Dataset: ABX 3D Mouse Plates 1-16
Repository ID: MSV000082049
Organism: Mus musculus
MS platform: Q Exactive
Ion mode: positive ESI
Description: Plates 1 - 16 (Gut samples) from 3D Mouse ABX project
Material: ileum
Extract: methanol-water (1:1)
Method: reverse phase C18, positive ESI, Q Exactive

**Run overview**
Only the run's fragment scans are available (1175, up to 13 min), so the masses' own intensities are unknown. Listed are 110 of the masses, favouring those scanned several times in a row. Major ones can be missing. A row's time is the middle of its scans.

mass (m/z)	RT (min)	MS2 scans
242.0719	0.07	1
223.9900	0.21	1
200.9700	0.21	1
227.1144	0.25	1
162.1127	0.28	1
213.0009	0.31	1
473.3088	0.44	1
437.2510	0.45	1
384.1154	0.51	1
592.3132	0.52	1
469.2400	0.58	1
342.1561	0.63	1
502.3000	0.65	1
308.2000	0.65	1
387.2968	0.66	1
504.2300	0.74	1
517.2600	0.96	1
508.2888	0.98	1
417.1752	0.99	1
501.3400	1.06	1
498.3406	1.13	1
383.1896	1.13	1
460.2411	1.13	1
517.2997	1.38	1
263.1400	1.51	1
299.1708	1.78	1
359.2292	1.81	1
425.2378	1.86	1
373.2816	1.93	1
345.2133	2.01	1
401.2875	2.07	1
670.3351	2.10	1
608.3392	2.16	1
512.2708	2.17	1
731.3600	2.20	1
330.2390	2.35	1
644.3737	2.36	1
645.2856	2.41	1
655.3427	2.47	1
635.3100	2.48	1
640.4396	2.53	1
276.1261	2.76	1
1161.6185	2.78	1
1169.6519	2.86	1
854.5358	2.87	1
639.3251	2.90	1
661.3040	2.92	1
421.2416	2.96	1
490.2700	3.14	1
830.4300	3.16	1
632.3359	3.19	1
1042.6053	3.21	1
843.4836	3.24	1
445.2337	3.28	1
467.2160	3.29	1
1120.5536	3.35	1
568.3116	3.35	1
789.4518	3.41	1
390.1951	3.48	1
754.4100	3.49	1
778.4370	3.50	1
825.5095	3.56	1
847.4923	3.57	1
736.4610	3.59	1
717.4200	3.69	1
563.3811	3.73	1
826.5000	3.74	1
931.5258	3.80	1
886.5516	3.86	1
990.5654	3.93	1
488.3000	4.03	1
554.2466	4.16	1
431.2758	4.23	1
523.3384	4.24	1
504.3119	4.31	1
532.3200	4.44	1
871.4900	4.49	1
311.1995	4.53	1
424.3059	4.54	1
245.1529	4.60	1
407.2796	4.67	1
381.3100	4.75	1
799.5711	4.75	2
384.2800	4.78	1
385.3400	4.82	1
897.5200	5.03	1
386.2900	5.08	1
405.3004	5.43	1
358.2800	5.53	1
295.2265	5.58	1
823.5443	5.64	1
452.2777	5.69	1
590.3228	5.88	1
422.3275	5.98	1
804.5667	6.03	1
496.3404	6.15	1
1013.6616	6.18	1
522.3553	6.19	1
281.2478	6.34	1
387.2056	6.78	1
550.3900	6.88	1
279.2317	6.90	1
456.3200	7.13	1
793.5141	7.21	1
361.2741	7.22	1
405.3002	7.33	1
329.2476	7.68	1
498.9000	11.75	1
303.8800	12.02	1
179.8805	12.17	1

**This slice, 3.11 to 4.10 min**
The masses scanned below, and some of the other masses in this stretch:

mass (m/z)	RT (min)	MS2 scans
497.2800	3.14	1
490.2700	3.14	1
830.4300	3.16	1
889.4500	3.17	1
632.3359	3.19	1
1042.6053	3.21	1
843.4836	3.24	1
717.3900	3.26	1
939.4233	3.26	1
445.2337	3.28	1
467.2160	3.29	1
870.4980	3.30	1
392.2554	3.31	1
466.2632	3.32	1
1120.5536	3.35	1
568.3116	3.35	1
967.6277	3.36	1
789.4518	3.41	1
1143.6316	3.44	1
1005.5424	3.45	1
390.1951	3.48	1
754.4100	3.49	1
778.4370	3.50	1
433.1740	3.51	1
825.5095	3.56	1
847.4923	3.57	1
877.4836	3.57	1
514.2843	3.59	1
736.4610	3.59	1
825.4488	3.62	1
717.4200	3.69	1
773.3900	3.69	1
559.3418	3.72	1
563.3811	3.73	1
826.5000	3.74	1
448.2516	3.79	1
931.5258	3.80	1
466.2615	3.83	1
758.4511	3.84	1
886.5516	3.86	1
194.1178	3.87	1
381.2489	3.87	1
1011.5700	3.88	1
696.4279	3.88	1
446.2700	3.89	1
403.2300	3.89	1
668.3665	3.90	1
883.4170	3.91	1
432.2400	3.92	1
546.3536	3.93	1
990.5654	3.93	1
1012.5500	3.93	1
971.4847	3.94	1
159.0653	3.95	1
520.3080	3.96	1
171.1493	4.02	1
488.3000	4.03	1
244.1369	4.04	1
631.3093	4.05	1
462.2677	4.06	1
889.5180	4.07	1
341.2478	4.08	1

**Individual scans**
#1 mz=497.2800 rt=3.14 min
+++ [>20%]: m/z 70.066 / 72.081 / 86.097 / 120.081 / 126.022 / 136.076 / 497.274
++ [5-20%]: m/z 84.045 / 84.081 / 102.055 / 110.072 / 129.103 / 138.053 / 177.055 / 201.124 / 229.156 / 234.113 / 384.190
By mass alone: 136.076 C8H10NO+, 120.081 C8H10N+, 110.072 C5H8N3+, 102.055 C4H8NO2+, 86.097 C5H12N+, 84.081 C5H10N+, 84.045 C4H6NO+, 72.081 C4H10N+, 70.066 C4H8N+. Commonly read as 136.076 (tyrosine immonium), 120.081 (phenylalanine immonium), 110.072 (histidine immonium), though other structures fit.

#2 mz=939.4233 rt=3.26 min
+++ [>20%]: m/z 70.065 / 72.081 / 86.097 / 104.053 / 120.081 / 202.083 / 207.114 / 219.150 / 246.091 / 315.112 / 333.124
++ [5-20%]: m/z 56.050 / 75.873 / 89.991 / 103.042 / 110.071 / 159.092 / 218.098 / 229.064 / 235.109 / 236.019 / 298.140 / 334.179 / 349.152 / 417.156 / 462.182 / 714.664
By mass alone: 159.092 C10H11N2+, 120.081 C8H10N+, 110.071 C5H8N3+, 86.097 C5H12N+, 72.081 C4H10N+, 70.065 C4H8N+, 56.050 C3H6N+. Commonly read as 120.081 (phenylalanine immonium), 86.097 (leucine or isoleucine immonium), 70.065 (proline immonium), though other structures fit.

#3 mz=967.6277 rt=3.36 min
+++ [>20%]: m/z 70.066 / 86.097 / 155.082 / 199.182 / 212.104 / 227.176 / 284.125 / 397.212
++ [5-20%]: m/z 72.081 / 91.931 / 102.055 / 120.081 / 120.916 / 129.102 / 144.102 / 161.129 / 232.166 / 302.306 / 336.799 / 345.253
By mass alone: 161.129 C7H17N2O2+, 155.082 C7H11N2O2+, 144.102 C7H14NO2+, 120.081 C8H10N+, 102.055 C4H8NO2+, 86.097 C5H12N+, 72.081 C4H10N+, 70.066 C4H8N+. Commonly read as 86.097 (leucine or isoleucine immonium), 70.066 (proline immonium), though other structures fit.

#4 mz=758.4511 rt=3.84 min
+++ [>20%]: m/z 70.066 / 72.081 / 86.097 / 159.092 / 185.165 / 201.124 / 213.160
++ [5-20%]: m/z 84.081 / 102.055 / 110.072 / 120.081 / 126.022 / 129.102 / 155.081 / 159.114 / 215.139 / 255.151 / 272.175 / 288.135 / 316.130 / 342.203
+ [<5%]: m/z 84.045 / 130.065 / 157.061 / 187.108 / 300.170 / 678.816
By mass alone: 159.114 C7H15N2O2+, 159.092 C10H11N2+, 120.081 C8H10N+, 110.072 C5H8N3+, 102.055 C4H8NO2+, 86.097 C5H12N+, 84.081 C5H10N+, 72.081 C4H10N+, 70.066 C4H8N+. Commonly read as 159.092 (tryptophan immonium), 120.081 (phenylalanine immonium), 86.097 (leucine or isoleucine immonium), though other structures fit.

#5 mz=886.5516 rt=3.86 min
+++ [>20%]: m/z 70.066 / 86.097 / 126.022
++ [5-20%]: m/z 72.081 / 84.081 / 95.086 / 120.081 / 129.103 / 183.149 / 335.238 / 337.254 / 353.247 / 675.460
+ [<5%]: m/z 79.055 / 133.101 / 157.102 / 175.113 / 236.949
By mass alone: 120.081 C8H10N+, 95.086 C7H11+, 86.097 C5H12N+, 84.081 C5H10N+, 72.081 C4H10N+, 70.066 C4H8N+. Commonly read as 86.097 (leucine or isoleucine immonium), 70.066 (proline immonium), though other structures fit.

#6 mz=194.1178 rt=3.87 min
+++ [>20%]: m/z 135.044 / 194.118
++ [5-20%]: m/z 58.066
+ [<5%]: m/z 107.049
Tentatively (4-carboxyphenyl)methyl-trimethylazanium, C[N+](C)(C)Cc1ccc(C(=O)O)cc1 (C11H16NO2, [M]+).
Fragment ions:
58.066 C3H8N+
107.049 C7H7O+
135.044 C8H7O2+
194.118 C11H16NO2+ (precursor)
Ranked candidates for C11H16NO2 [M]+:
0.58 (4-carboxyphenyl)methyl-trimethylazanium, C[N+](C)(C)Cc1ccc(C(=O)O)cc1
0.06 (3-carboxyphenyl)methyl-trimethylazanium, C[N+](C)(C)Cc1cccc(C(=O)O)c1
0.36 other

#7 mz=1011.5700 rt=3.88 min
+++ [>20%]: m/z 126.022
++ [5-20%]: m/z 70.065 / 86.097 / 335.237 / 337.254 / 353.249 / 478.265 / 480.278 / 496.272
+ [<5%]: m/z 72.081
By mass alone: 86.097 C5H12N+, 70.065 C4H8N+.

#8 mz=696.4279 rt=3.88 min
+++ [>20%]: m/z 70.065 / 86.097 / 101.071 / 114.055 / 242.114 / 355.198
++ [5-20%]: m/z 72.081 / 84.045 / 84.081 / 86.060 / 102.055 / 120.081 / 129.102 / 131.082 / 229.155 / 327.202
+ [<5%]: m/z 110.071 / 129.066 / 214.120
Tentative composition C33H58N7O9+.
Fragment ions:
70.065 C4H8N+
72.081 C4H10N+
84.045 C4H6NO+
84.081 C5H10N+
86.060 C4H8NO+
86.097 C5H12N+
101.071 C4H9N2O+
102.055 C4H8NO2+
110.071 C5H8N3+
114.055 C5H8NO2+
120.081 C8H10N+
129.066 C5H9N2O2+
131.082 C5H11N2O2+
229.155 C11H21N2O3+
242.114 C10H16N3O4+

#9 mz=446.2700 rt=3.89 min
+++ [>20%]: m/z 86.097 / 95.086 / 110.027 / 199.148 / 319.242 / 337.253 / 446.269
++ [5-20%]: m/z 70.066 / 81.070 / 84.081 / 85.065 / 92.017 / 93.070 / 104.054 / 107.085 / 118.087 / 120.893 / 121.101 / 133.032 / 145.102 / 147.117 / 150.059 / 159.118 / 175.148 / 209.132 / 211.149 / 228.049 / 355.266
By mass alone: 159.118 C12H15+, 147.117 C11H15+, 145.102 C11H13+, 121.101 C9H13+, 118.087 C5H12NO2+, 107.085 C8H11+, 95.086 C7H11+, 93.070 C7H9+, 86.097 C5H12N+, 85.065 C5H9O+, 84.081 C5H10N+, 81.070 C6H9+, 70.066 C4H8N+. Commonly read as 86.097 (leucine or isoleucine immonium), though other structures fit.

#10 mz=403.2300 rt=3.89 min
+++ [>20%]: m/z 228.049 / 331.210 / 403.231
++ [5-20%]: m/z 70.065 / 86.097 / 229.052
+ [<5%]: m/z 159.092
By mass alone: 86.097 C5H12N+, 70.065 C4H8N+.

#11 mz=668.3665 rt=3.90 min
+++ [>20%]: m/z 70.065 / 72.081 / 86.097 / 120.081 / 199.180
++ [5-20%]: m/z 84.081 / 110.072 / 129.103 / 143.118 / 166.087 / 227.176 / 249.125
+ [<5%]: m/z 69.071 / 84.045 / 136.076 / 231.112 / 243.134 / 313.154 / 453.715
By mass alone: 143.118 C7H15N2O+, 120.081 C8H10N+, 110.072 C5H8N3+, 86.097 C5H12N+, 84.081 C5H10N+, 72.081 C4H10N+, 70.065 C4H8N+. Commonly read as 120.081 (phenylalanine immonium), 86.097 (leucine or isoleucine immonium), 84.081 (lysine or pipecolate immonium), though other structures fit.

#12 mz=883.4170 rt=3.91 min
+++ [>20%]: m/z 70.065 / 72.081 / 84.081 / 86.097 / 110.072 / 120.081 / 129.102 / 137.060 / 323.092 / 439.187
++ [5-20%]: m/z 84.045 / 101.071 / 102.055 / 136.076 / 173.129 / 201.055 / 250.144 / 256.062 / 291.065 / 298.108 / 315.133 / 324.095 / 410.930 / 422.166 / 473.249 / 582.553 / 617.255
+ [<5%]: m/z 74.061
By mass alone: 173.129 C8H17N2O2+, 136.076 C8H10NO+, 120.081 C8H10N+, 110.072 C5H8N3+, 102.055 C4H8NO2+, 101.071 C4H9N2O+, 86.097 C5H12N+, 84.081 C5H10N+, 84.045 C4H6NO+, 72.081 C4H10N+, 70.065 C4H8N+. Commonly read as 120.081 (phenylalanine immonium), 110.072 (histidine immonium), 86.097 (leucine or isoleucine immonium), though other structures fit.

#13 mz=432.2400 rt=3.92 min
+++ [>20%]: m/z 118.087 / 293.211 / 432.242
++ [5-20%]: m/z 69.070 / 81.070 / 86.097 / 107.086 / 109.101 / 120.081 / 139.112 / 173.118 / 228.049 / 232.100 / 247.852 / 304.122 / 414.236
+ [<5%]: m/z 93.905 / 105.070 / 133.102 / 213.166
Tentative composition C21H38NO6S+. This scan alone may not settle the call.
Fragment ions:
69.070 C5H9+
81.070 C6H9+
86.097 C5H12N+
105.070 C8H9+
107.086 C8H11+
109.101 C8H13+
118.087 C5H12NO2+
120.081 C8H10N+
133.102 C10H13+
139.112 C9H15O+
173.118 C9H17O3+
228.049 C13H10NOS+
232.100 C10H18NO3S+
293.211 C18H29O3+
304.122 C13H22NO5S+
432.242 C21H38NO6S+ (precursor)

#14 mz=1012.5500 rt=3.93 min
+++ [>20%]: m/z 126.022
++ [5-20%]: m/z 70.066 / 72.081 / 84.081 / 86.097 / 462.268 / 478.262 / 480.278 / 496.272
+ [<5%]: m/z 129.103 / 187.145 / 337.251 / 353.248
C51H75N9NaO11+; most likely C51H75N9O11 as [M+Na]+. No structure assigned. Another ion of the same compound would help confirm this.
Fragment ions:
70.066 C4H8N+
72.081 C4H10N+
84.081 C5H10N+
86.097 C5H12N+
187.145 C9H19N2O2+
337.251 C22H34NaO+
353.248 C24H33O2+

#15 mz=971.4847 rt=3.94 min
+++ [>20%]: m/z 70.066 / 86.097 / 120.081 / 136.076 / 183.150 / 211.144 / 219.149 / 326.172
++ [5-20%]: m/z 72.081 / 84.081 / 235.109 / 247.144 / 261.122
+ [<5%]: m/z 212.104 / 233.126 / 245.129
Tentative composition C50H67N8O12+.
Fragment ions:
70.066 C4H8N+
72.081 C4H10N+
84.081 C5H10N+
86.097 C5H12N+
120.081 C8H10N+
136.076 C8H10NO+
183.150 C10H19N2O+
211.144 C11H19N2O2+
212.104 C9H14N3O3+
219.149 C13H19N2O+
233.126 C9H13N8+
235.109 C12H15N2O3+
245.129 C14H17N2O2+
247.144 C14H19N2O2+

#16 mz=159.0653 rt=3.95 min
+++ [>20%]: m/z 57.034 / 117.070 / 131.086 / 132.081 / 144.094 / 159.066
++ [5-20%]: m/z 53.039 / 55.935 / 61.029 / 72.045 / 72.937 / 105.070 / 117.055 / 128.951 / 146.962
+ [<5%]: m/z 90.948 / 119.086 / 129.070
C7H11O4+; most likely C7H10O4 as [M+H]+. No structure assigned.

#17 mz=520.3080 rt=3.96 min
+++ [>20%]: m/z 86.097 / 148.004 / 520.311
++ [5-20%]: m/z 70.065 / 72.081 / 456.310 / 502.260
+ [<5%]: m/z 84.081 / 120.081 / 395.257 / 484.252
By mass alone: 86.097 C5H12N+, 72.081 C4H10N+, 70.065 C4H8N+. Commonly read as 86.097 (leucine or isoleucine immonium), though other structures fit.

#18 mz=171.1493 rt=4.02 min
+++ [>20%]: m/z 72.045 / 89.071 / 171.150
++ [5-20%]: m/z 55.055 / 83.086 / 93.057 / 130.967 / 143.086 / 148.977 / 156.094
C9H19N2O+; most likely C9H18N2O as [M+H]+. No structure assigned.
Fragment ions:
55.055 C4H7+
72.045 C3H6NO+
83.086 C6H11+
89.071 C3H9N2O+
171.150 C9H19N2O+ (precursor)
Ranked candidates for C9H18N2O [M+H]+:
0.27 3-Cyclohexyl-1,1-dimethylurea, CN(C)C(=O)NC1CCCCC1
0.73 other

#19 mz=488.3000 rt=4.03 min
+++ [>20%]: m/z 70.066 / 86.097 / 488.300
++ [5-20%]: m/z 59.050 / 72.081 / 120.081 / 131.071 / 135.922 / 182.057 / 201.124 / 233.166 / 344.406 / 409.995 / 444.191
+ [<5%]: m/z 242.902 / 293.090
Tentative composition C28H42NO6+. Another ion of the same compound would help confirm this.
Fragment ions:
59.050 C3H7O+
70.066 C4H8N+
72.081 C4H10N+
86.097 C5H12N+
120.081 C8H10N+
131.071 C6H11O3+
488.300 C28H42NO6+ (precursor)

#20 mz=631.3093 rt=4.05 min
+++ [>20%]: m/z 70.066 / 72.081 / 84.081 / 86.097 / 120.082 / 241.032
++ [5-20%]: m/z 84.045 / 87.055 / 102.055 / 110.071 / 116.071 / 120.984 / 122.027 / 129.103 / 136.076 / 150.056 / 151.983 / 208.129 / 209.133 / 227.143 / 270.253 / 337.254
Tentative composition C30H51N2O8S2+. Class: Steroids and steroid derivatives. This scan alone may not settle the call.
Fragment ions:
70.066 C4H8N+
72.081 C4H10N+
84.045 C4H6NO+
84.081 C5H10N+
86.097 C5H12N+
87.055 C3H7N2O+
102.055 C4H8NO2+
116.071 C5H10NO2+
120.082 C8H10N+
122.027 C3H8NO2S+
136.076 C8H10NO+
150.056 C8H8NO2+
227.143 C16H19O+

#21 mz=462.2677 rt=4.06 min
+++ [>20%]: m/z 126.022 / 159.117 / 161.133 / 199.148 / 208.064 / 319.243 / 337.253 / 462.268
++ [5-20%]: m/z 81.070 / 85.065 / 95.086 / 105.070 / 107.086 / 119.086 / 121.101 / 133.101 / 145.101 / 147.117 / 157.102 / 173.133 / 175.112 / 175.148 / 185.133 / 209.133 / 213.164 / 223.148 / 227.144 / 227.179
Tentative composition C26H40NO4S+.
Fragment ions:
81.070 C6H9+
85.065 C5H9O+
95.086 C7H11+
105.070 C8H9+
107.086 C8H11+
119.086 C9H11+
121.101 C9H13+
126.022 C2H8NO3S+
133.101 C10H13+
145.101 C11H13+
147.117 C11H15+
157.102 C12H13+
159.117 C12H15+
161.133 C12H17+
173.133 C13H17+
175.112 C12H15O+
175.148 C13H19+
185.133 C14H17+
199.148 C15H19+
208.064 C7H14NO4S+
209.133 C16H17+
213.164 C16H21+
223.148 C17H19+
227.144 C16H19O+
227.179 C17H23+
319.243 C24H31+
337.253 C24H33O+
462.268 C26H40NO4S+ (precursor)

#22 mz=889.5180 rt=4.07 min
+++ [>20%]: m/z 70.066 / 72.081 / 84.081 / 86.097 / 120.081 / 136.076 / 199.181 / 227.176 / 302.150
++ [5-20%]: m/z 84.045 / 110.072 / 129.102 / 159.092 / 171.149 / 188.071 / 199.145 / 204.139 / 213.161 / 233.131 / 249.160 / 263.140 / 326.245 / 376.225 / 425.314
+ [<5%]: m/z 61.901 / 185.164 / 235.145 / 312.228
[M+H]+ of C47H68N8O9; a weak lead is CC(C)CC(N)C(=O)NC(CC(C)C)C(=O)NC(C(=O)NC(C(=O)NC(Cc1ccc(O)cc1)C(=O)N1CCCC1C(=O)NC(Cc1c[nH]c2ccccc12)C(=O)O)C(C)C)C(C)C or something close to it.
Fragment ions:
70.066 C4H8N+
72.081 C4H10N+
84.045 C4H6NO+
84.081 C5H10N+
86.097 C5H12N+
110.072 C5H8N3+
120.081 C8H10N+
136.076 C8H10NO+
159.092 C10H11N2+
171.149 C9H19N2O+
188.071 C11H10NO2+
199.145 C10H19N2O2+
199.181 C11H23N2O+
204.139 C13H18NO+
227.176 C12H23N2O2+
235.145 C13H19N2O2+
249.160 C14H21N2O2+
263.140 C14H19N2O3+
302.150 C16H20N3O3+
312.228 C16H30N3O3+
326.245 C17H32N3O3+

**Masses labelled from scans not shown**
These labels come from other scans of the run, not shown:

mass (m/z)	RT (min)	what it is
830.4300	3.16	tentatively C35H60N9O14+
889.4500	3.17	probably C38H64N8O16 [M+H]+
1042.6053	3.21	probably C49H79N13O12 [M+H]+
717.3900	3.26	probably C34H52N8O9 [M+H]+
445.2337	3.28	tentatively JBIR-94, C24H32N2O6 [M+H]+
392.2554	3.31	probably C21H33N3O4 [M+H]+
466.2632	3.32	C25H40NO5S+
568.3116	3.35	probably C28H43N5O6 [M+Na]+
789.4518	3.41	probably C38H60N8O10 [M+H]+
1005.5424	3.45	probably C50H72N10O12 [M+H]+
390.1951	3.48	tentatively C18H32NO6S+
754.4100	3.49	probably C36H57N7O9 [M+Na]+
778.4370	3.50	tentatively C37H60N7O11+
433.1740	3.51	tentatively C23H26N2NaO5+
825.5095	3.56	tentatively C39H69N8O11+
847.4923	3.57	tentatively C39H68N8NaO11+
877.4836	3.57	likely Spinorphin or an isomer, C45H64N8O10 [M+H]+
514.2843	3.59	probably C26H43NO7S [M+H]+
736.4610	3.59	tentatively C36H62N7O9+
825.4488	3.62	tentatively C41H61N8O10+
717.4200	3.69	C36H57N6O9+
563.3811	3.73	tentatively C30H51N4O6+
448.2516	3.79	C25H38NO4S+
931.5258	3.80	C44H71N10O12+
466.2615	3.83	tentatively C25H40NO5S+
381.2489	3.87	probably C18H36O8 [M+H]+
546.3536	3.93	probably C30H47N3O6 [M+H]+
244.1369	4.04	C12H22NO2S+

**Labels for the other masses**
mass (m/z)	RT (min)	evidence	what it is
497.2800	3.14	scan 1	unassigned
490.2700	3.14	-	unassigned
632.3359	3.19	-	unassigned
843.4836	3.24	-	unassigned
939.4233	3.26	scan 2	unassigned
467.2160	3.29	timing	probably [M+Na]+ of the molecule that gives 445.2337 (tentatively JBIR-94)
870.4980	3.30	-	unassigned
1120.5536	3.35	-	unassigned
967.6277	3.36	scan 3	unassigned
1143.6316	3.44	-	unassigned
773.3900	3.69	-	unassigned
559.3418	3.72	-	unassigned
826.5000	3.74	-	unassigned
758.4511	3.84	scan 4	unassigned
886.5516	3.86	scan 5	unassigned
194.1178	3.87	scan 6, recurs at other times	tentatively (4-carboxyphenyl)methyl-trimethylazanium, C11H16NO2 [M]+, usually a lab contaminant (perhaps background, or a peak's tail)
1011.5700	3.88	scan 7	unassigned
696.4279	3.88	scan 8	tentatively C33H58N7O9+
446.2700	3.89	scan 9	unassigned
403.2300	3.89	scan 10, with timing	probably [M+Na]+ of the molecule that gives 381.2489 (C18H36O8)
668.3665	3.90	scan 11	unassigned
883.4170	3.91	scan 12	unassigned
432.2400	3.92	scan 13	tentatively C21H38NO6S+
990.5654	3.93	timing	probably [M+H]+ of the molecule that gives 1012.5500 (C51H75N9O11)
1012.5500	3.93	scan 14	probably C51H75N9O11 [M+Na]+
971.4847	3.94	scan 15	tentatively C50H67N8O12+
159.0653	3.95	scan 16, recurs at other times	probably C7H10O4 [M+H]+ (perhaps background, or a peak's tail)
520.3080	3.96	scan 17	unassigned
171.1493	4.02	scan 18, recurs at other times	probably C9H18N2O [M+H]+ (perhaps background, or a peak's tail)
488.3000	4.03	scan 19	tentatively C28H42NO6+
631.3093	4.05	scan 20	tentatively C30H51N2O8S2+
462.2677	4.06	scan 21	tentatively C26H40NO4S+
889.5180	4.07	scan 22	tentatively CC(C)CC(N)C(=O)NC(CC(C)C)C(=O)NC(C(=O)NC(C(=O)NC(Cc1ccc(O)cc1)C(=O)N1CCCC1C(=O)NC(Cc1c[nH]c2ccccc12)C(=O)O)C(C)C)C(C)C or an isomer, C47H68N8O9 [M+H]+
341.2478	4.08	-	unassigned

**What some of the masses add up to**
- At 3.28 min, 2 masses probably come from one molecule, tentatively JBIR-94 (C24H32N2O6): 445.2337 [M+H]+ and 467.2160 [M+Na]+.
- At 3.87 min, 2 masses probably come from one molecule, C18H36O8: 381.2489 [M+H]+ and 403.2300 [M+Na]+.
- At 3.93 min, 2 masses probably come from one molecule, C51H75N9O11: 1012.5500 [M+Na]+ and 990.5654 [M+H]+.